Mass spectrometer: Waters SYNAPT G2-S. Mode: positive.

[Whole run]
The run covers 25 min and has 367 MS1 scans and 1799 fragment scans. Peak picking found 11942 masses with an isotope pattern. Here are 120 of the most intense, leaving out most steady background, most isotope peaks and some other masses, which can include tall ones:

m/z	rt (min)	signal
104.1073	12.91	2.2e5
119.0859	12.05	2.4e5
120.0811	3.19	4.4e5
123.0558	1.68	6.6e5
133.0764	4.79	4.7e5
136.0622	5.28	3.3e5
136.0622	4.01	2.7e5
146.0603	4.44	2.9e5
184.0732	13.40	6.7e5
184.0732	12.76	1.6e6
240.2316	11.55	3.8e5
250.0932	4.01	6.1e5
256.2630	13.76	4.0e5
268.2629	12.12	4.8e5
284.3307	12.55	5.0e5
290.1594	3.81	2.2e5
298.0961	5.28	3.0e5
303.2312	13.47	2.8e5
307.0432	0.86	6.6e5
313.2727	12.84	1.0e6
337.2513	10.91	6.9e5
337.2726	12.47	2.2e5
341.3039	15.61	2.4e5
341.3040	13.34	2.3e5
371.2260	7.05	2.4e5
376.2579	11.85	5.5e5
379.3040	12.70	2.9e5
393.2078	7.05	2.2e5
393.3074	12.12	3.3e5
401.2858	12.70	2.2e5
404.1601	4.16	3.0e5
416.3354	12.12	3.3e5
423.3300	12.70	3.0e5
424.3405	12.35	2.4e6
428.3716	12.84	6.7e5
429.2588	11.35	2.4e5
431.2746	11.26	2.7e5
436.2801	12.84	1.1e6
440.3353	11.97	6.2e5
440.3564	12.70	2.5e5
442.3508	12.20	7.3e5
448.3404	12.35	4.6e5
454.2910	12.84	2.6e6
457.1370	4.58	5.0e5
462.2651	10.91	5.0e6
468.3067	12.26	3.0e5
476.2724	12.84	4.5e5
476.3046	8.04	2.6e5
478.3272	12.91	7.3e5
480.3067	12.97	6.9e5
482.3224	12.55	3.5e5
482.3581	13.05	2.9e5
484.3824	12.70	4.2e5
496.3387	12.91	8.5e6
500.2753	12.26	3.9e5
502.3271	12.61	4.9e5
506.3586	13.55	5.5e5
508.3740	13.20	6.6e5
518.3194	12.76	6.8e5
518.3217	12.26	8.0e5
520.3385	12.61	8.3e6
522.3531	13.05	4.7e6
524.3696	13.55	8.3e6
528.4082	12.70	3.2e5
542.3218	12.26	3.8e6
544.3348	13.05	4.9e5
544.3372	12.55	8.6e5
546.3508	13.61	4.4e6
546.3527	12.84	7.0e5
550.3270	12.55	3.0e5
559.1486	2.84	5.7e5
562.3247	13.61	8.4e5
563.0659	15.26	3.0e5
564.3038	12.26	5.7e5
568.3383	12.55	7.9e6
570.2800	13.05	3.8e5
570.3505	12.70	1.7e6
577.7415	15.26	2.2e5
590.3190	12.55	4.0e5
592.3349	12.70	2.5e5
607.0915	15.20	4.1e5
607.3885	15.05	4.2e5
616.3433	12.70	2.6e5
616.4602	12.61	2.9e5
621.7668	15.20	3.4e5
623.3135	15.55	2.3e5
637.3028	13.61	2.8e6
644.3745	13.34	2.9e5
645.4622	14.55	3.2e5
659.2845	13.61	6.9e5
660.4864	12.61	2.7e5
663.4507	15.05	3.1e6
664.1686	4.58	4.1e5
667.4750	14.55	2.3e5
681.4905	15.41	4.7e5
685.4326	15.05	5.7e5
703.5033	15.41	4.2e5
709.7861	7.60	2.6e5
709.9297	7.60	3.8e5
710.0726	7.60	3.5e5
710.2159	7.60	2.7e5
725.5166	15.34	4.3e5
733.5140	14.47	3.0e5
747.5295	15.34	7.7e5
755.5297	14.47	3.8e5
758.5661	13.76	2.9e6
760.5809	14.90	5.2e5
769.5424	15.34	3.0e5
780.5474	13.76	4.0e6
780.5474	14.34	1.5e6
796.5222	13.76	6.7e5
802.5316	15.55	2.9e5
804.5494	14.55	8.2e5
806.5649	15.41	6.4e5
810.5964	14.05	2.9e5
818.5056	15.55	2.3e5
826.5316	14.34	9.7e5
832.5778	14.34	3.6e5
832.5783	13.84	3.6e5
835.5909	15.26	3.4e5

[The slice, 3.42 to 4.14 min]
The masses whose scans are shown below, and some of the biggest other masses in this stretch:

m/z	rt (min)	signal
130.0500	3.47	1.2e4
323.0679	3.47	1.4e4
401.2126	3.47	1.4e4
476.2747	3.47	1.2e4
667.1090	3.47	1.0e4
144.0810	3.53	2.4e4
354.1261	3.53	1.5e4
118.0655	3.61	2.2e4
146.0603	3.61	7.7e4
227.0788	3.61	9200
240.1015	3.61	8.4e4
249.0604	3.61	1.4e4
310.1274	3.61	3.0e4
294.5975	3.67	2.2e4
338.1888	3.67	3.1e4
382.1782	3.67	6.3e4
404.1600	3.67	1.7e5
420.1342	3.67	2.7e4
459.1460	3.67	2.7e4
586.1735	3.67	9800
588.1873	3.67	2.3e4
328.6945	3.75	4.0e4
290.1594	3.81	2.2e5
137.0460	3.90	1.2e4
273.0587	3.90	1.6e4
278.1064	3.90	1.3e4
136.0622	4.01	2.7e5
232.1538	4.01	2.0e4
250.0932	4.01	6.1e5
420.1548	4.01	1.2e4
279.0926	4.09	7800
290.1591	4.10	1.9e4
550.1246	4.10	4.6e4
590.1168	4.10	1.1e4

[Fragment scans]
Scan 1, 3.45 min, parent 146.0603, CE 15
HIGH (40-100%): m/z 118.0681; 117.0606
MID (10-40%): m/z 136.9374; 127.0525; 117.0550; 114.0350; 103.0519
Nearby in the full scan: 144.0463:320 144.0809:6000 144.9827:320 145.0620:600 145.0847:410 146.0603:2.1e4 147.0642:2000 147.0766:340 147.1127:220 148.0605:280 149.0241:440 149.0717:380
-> The ion is C9H8NO+. A better scan would help confirm this.

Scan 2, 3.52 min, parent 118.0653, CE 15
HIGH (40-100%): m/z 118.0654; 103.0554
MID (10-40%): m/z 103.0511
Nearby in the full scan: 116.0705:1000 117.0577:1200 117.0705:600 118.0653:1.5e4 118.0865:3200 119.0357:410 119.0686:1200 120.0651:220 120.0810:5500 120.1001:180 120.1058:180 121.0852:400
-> The ion is C8H8N+. May be an in-source fragment.

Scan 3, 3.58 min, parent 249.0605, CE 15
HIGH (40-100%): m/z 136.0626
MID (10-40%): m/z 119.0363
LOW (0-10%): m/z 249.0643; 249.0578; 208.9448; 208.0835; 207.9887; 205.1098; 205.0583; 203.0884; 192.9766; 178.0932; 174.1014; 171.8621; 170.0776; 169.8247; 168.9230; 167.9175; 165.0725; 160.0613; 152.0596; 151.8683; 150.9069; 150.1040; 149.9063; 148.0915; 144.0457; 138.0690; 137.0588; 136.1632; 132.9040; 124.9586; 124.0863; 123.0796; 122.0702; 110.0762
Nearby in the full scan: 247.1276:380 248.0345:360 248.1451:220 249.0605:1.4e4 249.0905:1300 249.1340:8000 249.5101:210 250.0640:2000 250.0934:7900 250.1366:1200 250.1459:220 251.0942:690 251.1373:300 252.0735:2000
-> Not annotated.

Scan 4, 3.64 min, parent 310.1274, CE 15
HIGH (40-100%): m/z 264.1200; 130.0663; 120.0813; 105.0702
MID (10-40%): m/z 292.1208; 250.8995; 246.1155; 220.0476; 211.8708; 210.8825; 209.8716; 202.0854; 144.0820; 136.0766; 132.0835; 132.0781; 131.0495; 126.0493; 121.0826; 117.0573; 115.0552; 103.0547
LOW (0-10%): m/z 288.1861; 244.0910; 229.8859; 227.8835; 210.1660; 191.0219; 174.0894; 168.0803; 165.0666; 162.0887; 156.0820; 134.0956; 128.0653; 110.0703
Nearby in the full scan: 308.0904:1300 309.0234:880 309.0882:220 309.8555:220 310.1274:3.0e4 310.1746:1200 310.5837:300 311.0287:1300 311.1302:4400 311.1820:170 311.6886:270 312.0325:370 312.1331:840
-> Ion formula probably C15H20NO6+. Confidence 0.88.
Peak formulas, by exact mass:
m/z 292.1208 C15H18NO5+ (loss of H2O)
m/z 202.0854 C12H12NO2+
m/z 168.0803 C12H10N+
m/z 156.0820 C11H10N+
m/z 144.0820 C10H10N+
m/z 136.0766 C8H10NO+
m/z 134.0956 C9H12N+
m/z 131.0495 C9H7O+
m/z 130.0663 C9H8N+
m/z 120.0813 C8H10N+
m/z 117.0573 C8H7N+•
m/z 115.0552 C9H7+
m/z 105.0702 C8H9+
m/z 103.0547 C8H7+

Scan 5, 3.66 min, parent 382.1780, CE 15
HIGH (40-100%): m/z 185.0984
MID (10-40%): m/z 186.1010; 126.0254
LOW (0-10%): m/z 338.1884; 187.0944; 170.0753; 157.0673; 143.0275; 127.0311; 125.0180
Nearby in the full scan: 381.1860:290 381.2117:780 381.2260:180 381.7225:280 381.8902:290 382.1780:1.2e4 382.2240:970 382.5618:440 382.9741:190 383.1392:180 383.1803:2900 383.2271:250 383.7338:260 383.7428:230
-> Formula candidates: C18H28N3O4S+, score 0.27.

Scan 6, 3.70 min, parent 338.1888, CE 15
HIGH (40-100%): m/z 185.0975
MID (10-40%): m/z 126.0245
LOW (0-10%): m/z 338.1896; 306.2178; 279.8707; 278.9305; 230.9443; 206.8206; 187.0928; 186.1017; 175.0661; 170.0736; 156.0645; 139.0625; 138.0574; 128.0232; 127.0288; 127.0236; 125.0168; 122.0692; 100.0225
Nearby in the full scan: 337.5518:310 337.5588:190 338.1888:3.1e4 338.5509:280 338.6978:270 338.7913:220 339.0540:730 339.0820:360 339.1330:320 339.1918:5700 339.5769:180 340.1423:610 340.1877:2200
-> Formula candidates: C17H28N3O2S+, score 0.30.

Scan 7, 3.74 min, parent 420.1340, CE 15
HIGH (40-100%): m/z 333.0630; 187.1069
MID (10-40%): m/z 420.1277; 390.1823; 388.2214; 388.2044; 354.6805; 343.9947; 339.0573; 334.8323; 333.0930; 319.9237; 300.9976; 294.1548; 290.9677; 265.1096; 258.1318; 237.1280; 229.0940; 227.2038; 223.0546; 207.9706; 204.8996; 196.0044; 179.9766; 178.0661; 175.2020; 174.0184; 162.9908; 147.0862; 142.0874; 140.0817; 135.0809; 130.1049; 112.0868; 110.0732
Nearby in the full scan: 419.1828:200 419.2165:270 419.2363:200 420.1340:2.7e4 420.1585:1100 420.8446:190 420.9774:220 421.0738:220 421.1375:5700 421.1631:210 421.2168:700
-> By mass alone: 142.0874 C7H12NO2+, 140.0817 C6H10N3O+.

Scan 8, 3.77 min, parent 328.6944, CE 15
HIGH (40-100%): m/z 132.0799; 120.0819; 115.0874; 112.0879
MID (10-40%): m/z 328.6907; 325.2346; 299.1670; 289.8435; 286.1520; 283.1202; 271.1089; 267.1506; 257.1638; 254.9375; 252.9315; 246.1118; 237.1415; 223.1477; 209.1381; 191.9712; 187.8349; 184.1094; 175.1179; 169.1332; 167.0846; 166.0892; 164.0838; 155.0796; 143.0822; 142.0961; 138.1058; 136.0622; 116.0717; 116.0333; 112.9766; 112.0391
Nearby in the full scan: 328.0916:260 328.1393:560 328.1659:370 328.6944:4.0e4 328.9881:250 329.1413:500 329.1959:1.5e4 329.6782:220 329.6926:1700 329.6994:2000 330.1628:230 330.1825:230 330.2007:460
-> By mass alone: 120.0819 C8H10N+, 116.0717 C5H10NO2+, 115.0874 C5H11N2O+, 112.0391 C5H6NO2+. Often a marker: 120.0819 (phenylalanine immonium); isomers are possible.

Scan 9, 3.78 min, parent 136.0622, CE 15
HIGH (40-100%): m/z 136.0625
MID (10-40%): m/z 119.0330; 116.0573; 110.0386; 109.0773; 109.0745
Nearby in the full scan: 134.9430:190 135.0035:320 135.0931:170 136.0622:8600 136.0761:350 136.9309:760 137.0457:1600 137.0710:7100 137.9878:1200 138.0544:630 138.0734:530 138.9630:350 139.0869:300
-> The ion is C5H6N5+. A better scan would help confirm this.

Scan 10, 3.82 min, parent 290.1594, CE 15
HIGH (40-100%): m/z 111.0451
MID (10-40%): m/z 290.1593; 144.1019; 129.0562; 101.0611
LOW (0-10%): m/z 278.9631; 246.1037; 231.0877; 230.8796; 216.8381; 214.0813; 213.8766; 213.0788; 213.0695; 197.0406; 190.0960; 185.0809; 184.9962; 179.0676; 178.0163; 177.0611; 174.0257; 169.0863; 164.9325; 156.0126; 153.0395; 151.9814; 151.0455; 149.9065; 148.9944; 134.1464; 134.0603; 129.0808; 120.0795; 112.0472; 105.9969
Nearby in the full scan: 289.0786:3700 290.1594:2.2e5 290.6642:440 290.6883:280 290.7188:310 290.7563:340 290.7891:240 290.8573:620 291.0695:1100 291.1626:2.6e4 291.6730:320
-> Probably CAR 6:1;O2, C13H23NO6, as [M+H]+. Confidence 0.77.
Peak formulas, by exact mass:
m/z 290.1593 precursor
m/z 144.1019 C7H14NO2+
m/z 111.0451 C6H7O2+
m/z 101.0611 C5H9O2+

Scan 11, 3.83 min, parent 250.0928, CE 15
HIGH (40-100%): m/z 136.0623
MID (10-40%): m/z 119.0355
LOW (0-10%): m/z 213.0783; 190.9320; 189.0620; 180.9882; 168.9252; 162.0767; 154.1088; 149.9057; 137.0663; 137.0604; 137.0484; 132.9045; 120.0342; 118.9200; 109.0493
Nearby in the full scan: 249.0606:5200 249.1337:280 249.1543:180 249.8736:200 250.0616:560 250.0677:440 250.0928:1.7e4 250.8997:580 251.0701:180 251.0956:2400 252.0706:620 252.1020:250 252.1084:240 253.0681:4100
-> Ion formula probably C10H12N5O3+. This ion alone may not settle the call. Confidence 0.86.
Peak formulas, by exact mass:
m/z 136.0623 C5H6N5+
m/z 119.0355 C5H3N4+

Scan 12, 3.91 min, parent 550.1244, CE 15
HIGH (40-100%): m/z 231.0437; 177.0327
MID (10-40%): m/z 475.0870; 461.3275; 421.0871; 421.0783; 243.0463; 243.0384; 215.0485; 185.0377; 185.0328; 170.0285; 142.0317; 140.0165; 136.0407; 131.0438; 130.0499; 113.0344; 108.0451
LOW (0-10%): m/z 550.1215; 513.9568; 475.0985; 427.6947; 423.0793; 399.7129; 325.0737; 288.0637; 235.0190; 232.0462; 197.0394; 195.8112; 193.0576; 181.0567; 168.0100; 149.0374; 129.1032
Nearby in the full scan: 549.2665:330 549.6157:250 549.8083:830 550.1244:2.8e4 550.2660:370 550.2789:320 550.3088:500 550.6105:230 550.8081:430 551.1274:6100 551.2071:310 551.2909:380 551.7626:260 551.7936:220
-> Neutral losses: C5H7NO3 to 421.0871. By mass alone: 130.0499 C5H8NO3+, 129.1032 C6H13N2O+, 113.0344 C4H5N2O2+.

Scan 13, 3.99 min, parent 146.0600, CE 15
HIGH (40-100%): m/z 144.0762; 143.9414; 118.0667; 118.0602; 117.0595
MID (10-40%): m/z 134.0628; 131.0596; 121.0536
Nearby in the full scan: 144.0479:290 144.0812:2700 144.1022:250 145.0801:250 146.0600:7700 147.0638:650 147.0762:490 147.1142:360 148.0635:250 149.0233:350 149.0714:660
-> The ion is C9H8NO+. A better scan would help confirm this. Some main peaks are unassigned, so the spectrum may be mixed.

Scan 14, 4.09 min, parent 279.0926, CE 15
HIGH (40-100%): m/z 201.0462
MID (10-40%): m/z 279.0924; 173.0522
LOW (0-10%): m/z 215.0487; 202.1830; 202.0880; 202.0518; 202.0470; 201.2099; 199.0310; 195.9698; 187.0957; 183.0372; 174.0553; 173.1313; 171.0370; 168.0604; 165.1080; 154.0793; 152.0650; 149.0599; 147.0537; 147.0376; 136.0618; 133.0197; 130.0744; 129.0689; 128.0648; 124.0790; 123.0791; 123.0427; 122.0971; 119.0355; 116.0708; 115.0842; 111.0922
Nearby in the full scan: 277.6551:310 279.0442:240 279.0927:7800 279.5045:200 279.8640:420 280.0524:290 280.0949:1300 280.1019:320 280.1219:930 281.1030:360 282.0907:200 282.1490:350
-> [M+H]+ of C18H15OP; best candidate, uncertain: Triphenylphosphine oxide, O=P(c1ccccc1)(c1ccccc1)c1ccccc1. A better scan would help confirm this. Confidence 0.69.
Peak formulas, by exact mass:
m/z 279.0924 precursor
m/z 201.0462 C12H10OP+ (loss of C6H6)
Possible structures for C18H15OP [M+H]+ (probability):
Triphenylphosphine oxide, O=P(c1ccccc1)(c1ccccc1)c1ccccc1: 69%
not listed: 31%

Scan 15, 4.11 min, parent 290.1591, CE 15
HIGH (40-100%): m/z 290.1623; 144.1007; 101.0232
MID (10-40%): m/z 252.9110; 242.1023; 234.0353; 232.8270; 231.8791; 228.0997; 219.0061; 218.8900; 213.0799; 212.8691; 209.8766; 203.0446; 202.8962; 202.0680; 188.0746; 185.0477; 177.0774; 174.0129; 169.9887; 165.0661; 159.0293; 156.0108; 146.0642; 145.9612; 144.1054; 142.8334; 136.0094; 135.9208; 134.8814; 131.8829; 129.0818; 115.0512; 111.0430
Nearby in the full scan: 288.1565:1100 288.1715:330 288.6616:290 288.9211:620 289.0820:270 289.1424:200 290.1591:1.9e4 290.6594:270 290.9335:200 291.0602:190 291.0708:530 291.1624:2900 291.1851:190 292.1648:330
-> By mass alone: 101.0232 C4H5O3+.

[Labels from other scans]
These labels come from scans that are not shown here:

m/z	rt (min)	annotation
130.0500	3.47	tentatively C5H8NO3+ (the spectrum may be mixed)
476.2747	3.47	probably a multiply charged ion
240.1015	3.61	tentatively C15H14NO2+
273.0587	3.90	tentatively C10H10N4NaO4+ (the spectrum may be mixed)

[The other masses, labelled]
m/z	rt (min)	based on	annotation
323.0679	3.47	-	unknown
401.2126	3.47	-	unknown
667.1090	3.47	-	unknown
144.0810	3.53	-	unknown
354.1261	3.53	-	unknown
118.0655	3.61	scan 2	probably C8H8N+
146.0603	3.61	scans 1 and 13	probably C9H8NO+
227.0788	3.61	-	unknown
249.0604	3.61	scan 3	unknown
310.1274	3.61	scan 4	tentatively C15H20NO6+
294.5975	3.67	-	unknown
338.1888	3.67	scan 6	unknown
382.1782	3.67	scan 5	unknown
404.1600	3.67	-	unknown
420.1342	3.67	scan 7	unknown
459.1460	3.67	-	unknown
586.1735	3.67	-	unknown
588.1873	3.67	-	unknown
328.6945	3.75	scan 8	unknown
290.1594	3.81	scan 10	likely CAR 6:1;O2, C13H23NO6 [M+H]+
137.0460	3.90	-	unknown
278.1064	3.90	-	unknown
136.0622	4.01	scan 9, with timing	C5H6N5+, probably an in-source fragment of the molecule that gives 250.0932 (tentatively C10H12N5O3+)
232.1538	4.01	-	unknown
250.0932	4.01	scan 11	tentatively C10H12N5O3+
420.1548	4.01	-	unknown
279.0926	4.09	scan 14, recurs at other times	tentatively Triphenylphosphine oxide, C18H15OP [M+H]+, usually a lab contaminant (perhaps background, or a peak's tail)
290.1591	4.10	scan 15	unknown
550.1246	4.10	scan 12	unknown
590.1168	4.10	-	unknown